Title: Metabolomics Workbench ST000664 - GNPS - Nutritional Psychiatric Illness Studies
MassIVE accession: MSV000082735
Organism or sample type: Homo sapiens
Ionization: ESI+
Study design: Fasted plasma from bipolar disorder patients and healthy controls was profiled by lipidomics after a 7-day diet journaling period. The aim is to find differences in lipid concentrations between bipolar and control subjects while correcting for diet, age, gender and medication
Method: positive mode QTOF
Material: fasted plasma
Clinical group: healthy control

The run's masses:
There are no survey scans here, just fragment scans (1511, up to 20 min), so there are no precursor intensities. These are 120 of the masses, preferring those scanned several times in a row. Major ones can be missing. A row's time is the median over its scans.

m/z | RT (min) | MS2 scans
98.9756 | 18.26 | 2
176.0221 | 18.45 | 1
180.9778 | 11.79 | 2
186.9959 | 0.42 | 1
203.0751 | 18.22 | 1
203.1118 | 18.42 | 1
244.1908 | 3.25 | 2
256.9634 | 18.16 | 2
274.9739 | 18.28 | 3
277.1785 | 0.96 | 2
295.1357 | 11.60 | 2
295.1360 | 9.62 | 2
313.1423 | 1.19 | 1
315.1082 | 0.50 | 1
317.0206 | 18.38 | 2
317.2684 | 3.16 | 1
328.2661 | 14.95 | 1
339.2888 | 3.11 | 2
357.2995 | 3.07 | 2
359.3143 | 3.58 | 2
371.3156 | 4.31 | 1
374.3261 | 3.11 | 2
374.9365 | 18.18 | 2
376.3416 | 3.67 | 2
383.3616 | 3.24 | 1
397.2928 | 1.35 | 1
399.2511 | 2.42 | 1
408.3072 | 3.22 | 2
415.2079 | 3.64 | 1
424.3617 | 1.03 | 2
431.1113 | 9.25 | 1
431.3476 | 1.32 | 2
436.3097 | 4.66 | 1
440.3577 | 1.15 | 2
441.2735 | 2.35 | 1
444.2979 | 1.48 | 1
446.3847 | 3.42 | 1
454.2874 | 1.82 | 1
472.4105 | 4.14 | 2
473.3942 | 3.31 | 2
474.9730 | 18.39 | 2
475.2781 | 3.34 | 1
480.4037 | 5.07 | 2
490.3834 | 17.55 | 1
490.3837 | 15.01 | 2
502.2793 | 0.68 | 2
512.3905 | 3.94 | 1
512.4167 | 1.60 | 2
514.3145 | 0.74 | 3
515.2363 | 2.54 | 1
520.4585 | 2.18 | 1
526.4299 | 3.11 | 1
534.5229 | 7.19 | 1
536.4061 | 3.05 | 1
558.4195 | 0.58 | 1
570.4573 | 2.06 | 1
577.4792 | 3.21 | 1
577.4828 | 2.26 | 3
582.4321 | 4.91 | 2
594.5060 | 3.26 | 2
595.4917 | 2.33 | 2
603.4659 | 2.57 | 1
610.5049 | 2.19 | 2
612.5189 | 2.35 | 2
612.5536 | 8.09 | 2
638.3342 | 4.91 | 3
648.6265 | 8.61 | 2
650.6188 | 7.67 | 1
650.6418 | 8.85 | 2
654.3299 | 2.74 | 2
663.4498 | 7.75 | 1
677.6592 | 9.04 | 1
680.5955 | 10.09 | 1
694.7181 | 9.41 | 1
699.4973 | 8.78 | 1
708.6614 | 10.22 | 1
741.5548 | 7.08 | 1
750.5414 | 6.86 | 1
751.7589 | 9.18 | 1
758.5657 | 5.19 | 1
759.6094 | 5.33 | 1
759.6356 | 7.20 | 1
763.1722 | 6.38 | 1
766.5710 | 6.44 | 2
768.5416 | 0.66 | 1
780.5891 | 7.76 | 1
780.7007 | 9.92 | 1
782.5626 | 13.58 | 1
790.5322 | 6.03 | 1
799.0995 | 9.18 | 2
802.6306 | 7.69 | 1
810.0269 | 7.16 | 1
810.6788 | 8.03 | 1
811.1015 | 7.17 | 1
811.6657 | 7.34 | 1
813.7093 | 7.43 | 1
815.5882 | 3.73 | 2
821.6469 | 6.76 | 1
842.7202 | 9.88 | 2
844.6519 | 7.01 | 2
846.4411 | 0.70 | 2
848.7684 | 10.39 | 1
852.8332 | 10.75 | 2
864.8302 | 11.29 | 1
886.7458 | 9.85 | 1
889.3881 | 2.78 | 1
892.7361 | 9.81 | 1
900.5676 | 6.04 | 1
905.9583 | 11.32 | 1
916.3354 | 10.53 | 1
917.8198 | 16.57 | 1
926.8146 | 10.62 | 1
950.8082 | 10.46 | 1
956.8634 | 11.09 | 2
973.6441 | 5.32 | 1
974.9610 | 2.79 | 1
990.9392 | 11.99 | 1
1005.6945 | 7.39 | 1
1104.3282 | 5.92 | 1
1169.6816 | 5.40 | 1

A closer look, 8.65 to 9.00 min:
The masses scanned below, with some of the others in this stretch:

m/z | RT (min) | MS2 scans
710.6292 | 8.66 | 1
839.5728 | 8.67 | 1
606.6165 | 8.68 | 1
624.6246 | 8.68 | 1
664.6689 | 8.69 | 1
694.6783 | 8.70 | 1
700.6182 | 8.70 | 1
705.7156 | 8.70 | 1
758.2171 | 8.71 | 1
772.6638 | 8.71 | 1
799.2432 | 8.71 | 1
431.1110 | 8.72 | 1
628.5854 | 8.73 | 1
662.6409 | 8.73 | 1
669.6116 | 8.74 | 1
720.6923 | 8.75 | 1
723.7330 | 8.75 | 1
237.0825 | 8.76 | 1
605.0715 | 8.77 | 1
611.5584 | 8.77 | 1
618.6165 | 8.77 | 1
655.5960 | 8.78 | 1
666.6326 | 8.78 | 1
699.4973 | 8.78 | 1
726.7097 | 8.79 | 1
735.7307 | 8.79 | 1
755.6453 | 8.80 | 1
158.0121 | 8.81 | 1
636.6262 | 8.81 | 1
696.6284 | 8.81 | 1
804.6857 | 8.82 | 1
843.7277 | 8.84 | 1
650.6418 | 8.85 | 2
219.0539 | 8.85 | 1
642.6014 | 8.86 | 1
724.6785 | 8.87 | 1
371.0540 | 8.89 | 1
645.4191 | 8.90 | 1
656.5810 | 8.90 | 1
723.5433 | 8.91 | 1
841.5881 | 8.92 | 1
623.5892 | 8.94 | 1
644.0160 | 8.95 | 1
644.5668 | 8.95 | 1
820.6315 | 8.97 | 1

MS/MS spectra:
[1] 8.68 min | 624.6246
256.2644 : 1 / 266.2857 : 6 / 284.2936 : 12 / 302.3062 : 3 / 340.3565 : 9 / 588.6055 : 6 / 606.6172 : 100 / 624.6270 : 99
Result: C40H81NO3, seen as [M+H]+: Cer 40:0;O2. Belongs to ceramide.
Assigned peaks: 256.2644: C16H34NO+; 266.2857: C18H36N+; 284.2936: C18H38NO+; 302.3062: C18H40NO2+; 340.3565: C22H46NO+; 588.6055: C40H78NO+; 606.6172: C40H80NO2+; 624.6270: C40H82NO3+ precursor

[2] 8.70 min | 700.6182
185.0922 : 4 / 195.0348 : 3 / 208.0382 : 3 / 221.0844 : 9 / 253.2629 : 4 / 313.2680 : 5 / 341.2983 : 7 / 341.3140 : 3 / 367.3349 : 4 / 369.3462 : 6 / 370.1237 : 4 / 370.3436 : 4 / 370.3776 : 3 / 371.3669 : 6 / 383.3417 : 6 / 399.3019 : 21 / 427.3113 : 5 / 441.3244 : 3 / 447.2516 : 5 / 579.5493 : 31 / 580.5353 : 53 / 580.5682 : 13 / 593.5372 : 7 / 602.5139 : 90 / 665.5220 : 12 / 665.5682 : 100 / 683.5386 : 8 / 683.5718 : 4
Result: Tentative composition C43H83NNaO4+. Another ion of the same compound would help confirm this.

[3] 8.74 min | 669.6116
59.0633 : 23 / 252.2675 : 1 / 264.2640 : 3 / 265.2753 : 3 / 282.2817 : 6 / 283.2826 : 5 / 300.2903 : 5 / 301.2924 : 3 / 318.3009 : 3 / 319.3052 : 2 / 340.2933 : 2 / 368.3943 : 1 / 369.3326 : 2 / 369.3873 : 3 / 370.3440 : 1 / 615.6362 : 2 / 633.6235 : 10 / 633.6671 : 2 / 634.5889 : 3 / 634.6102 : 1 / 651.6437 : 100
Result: Tentative composition C40H81N2O5+. Another ion of the same compound would help confirm this.

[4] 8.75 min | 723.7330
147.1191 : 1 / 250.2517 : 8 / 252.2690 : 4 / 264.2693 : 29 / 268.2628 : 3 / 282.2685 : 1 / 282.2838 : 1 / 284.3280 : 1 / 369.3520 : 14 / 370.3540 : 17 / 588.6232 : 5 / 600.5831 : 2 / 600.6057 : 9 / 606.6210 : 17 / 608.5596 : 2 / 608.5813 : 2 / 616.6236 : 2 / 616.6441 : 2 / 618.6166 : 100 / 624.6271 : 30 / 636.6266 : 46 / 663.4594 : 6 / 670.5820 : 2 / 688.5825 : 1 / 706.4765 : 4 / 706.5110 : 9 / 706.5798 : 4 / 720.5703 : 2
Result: Formula candidates: C46H95N2O3+, score 0.34.

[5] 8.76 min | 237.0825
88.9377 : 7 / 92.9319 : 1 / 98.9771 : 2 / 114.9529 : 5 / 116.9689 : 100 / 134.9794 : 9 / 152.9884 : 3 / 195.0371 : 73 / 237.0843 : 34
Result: Likely inorganic or metal-containing ion.

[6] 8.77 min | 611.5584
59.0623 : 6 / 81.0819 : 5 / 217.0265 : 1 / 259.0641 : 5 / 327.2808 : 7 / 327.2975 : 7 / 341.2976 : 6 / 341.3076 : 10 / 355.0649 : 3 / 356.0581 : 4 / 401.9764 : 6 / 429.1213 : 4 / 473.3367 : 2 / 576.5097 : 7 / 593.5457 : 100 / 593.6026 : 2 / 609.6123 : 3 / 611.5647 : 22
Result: Composition C38H75O5+; not identified further. A better scan would help confirm this.

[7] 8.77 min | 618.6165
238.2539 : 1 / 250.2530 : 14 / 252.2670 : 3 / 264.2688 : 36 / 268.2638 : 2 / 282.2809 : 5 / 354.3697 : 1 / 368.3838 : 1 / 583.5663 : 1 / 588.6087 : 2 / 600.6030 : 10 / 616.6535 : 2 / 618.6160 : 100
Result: Composition C41H80NO2+; not identified further. Likely class: Sphingolipids.
Assigned peaks: 250.2530: C17H32N+; 264.2688: C18H34N+; 268.2638: C17H34NO+; 282.2809: C18H36NO+; 588.6087: C40H78NO+; 618.6160: C41H80NO2+ precursor

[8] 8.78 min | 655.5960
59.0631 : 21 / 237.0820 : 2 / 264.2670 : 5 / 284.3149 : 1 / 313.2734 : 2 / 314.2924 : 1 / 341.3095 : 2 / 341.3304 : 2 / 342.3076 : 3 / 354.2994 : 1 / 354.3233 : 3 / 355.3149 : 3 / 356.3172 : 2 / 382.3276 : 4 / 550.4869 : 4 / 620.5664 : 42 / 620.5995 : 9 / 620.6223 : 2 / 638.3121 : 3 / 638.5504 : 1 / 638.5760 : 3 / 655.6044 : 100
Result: Composition C39H79N2O5+; not identified further. Another ion of the same compound would help confirm this.
Assigned peaks: 313.2734: C19H37O3+; 356.3172: C21H42NO3+; 620.5664: C39H74NO4+; 638.5760: C39H76NO5+; 655.6044: C39H79N2O5+ precursor

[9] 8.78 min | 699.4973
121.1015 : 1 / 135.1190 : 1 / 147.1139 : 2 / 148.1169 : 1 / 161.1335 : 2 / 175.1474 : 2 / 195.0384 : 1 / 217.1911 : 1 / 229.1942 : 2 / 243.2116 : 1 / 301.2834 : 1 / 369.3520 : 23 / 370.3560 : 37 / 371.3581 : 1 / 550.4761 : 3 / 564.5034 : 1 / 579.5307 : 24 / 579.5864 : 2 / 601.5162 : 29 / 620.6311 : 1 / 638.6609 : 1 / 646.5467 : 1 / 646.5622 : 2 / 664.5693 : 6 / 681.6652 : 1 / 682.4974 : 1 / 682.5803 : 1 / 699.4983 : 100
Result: Likely the lipid PA 34:0 (C37H73O8P, [M+Na]+).
Assigned peaks: 161.1335: C12H17+; 175.1474: C13H19+; 579.5307: C35H72NaO4+; 601.5162: C37H70NaO4+; 699.4983: C37H73NaO8P+ precursor

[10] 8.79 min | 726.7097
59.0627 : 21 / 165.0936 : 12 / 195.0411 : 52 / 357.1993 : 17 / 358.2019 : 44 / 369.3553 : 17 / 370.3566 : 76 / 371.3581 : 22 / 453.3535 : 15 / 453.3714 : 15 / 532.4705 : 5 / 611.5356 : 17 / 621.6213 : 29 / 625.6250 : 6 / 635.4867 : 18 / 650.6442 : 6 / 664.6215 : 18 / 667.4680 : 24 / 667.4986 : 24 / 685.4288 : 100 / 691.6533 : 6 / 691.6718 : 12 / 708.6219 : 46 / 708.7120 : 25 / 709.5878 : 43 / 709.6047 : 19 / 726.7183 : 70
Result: Tentative composition C49H92NO2+.

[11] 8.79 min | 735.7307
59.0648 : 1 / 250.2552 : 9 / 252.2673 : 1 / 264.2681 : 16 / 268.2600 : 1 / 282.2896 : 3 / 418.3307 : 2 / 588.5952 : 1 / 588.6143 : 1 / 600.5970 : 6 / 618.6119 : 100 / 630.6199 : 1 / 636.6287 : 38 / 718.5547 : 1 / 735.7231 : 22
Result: Formula candidates: C47H95N2O3+, score 0.11.

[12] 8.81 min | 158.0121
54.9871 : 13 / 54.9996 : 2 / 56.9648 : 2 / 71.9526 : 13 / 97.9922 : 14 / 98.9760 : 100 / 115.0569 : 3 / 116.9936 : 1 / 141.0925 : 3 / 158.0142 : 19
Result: Likely inorganic or metal-containing ion.

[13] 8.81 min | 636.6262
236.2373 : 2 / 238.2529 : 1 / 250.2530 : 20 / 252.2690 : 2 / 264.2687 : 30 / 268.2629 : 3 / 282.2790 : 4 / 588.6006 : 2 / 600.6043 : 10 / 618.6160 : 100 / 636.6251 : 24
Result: Composition C41H82NO3+; not identified further. Likely class: Sphingolipids.
Assigned peaks: 250.2530: C17H32N+; 264.2687: C18H34N+; 282.2790: C18H36NO+; 618.6160: C41H80NO2+; 636.6251: C41H82NO3+ precursor

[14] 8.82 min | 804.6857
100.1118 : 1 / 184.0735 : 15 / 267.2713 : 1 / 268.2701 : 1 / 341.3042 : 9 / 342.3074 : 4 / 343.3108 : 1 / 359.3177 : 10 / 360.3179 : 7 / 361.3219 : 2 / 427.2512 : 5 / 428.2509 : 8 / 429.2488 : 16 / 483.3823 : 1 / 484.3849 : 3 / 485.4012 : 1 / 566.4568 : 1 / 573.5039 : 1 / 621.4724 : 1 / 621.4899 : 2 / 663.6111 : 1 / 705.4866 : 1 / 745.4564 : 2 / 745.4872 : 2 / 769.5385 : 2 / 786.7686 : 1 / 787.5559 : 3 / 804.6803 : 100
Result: Level 3: PC O-38:0 | C46H94NO7P | [M+H]+.
Assigned peaks: 100.1118: C6H14N+; 184.0735: C5H15NO4P+; 341.3042: C21H41O3+; 359.3177: C21H43O4+; 483.3823: C25H56O6P+; 566.4568: C30H65NO6P+; 573.5039: C34H70O4P+; 621.4899: C34H70O7P+; 804.6803: C46H95NO7P+ precursor

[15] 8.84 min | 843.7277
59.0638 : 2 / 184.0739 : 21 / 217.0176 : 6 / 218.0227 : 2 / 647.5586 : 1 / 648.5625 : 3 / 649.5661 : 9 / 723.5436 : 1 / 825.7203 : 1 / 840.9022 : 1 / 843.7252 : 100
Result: sphingomyelin; SM 44:1;O2; C49H99N2O6P; [M+H]+.
Assigned peaks: 184.0739: C5H15NO4P+; 649.5661: C36H78N2O5P+; 825.7203: C49H98N2O5P+; 843.7252: C49H100N2O6P+ precursor

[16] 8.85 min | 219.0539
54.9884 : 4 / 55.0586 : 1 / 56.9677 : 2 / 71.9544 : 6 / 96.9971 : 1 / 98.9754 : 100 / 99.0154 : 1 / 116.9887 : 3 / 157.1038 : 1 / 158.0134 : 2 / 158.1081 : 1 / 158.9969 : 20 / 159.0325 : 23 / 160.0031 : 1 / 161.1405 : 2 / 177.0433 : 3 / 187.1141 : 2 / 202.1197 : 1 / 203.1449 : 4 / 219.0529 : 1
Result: Likely metal adduct ion.

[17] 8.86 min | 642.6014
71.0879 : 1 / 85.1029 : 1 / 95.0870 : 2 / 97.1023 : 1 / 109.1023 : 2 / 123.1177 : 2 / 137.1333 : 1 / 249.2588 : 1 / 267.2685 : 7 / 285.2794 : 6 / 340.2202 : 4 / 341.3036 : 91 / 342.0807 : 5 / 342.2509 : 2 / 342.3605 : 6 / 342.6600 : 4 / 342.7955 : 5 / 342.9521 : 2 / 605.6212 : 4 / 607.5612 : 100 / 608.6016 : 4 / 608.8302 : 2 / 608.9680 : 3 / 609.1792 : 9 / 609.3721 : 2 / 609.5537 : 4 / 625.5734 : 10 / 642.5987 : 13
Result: Composition C39H80NO5+; not identified further. A better scan would help confirm this.

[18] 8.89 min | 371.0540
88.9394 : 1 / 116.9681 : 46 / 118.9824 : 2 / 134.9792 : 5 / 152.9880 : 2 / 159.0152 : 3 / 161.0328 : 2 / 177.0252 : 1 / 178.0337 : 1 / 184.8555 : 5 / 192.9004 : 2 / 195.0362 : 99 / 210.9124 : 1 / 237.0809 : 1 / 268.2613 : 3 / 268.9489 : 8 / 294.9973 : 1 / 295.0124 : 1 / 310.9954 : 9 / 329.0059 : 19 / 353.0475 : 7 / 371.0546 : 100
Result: Likely metal adduct ion.

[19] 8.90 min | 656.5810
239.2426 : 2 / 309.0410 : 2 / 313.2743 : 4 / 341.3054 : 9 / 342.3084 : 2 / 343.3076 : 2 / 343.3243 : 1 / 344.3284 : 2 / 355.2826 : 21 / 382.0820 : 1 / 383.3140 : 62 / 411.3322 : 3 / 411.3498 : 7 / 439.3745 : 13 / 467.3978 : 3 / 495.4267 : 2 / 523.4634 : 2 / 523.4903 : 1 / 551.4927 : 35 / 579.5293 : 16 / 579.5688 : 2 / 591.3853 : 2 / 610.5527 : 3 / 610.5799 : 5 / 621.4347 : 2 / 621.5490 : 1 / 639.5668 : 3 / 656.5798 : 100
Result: Composition C39H78NO6+; not identified further. Likely class: Glycerolipids. A better scan would help confirm this.
Assigned peaks: 313.2743: C19H37O3+; 341.3054: C21H41O3+; 383.3140: C23H43O4+; 411.3498: C25H47O4+; 610.5799: C38H76NO4+; 656.5798: C39H78NO6+ precursor

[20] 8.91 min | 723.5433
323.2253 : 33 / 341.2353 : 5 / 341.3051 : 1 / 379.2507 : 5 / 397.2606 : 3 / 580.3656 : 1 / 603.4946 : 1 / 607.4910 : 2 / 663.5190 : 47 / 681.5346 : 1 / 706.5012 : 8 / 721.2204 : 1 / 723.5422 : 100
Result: Formula candidates: C48H71N2O3+, score 0.10.

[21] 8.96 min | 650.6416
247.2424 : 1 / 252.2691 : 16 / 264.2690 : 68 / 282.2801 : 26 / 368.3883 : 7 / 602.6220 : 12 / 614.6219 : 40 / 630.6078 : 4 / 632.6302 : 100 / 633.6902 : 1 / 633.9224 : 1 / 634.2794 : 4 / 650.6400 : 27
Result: [M+H]+ of Cer 18:1;O2/24:0, C42H83NO3 (rule-based lipid annotation).
Assigned peaks: 252.2691: C17H34N+; 264.2690: C18H34N+; 282.2801: C18H36NO+; 368.3883: C24H50NO+; 602.6220: C41H80NO+; 614.6219: C42H80NO+; 650.6400: C42H84NO3+ precursor

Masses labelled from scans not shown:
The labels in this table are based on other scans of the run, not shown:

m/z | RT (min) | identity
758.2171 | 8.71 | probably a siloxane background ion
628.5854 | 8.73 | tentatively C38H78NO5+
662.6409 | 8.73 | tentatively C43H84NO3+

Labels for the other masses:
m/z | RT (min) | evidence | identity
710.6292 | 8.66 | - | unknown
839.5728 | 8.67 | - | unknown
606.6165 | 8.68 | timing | probably [M+H-H2O]+ of the molecule that gives 624.6246 (putatively Cer 40:0;O2)
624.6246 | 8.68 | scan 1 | putatively Cer 40:0;O2, C40H81NO3 [M+H]+
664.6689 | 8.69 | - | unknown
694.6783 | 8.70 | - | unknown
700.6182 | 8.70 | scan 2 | tentatively C43H83NNaO4+
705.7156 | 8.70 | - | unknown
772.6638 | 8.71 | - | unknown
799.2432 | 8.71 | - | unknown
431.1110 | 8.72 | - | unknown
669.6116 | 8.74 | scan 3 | tentatively C40H81N2O5+
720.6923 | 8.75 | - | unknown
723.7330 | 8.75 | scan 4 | unknown
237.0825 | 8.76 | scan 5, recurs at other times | probably an inorganic or metal-containing ion (perhaps background, or a peak's tail)
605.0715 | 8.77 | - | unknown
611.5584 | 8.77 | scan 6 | probably C38H75O5+
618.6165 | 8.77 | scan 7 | C41H80NO2+
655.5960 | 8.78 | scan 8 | probably C39H79N2O5+
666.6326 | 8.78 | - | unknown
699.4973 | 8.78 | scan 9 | likely PA 34:0, C37H73O8P [M+Na]+
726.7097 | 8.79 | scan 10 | tentatively C49H92NO2+
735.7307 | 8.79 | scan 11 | unknown
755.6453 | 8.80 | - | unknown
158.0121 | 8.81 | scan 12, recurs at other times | probably an inorganic or metal-containing ion (perhaps background, or a peak's tail)
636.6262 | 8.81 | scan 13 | C41H82NO3+
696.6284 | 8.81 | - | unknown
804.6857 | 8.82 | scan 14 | PC O-38:0, C46H94NO7P [M+H]+
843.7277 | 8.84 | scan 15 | SM 44:1;O2, C49H99N2O6P [M+H]+
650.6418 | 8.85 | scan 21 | Cer 18:1;O2/24:0, C42H83NO3 [M+H]+
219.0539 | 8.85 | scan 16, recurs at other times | probably a metal adduct ion (perhaps background, or a peak's tail)
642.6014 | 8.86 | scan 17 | probably C39H80NO5+
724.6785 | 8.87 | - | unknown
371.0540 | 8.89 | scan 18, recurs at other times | probably a metal adduct ion (perhaps background, or a peak's tail)
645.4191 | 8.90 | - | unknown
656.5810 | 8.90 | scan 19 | probably C39H78NO6+
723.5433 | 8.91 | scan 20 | unknown
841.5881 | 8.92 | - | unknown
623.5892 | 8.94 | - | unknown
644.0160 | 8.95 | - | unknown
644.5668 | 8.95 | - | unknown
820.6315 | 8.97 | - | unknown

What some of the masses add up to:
- At 8.68 min, 2 masses probably come from one molecule, putatively Cer 40:0;O2 (C40H81NO3): 624.6246 [M+H]+ and 606.6165 [M+H-H2O]+.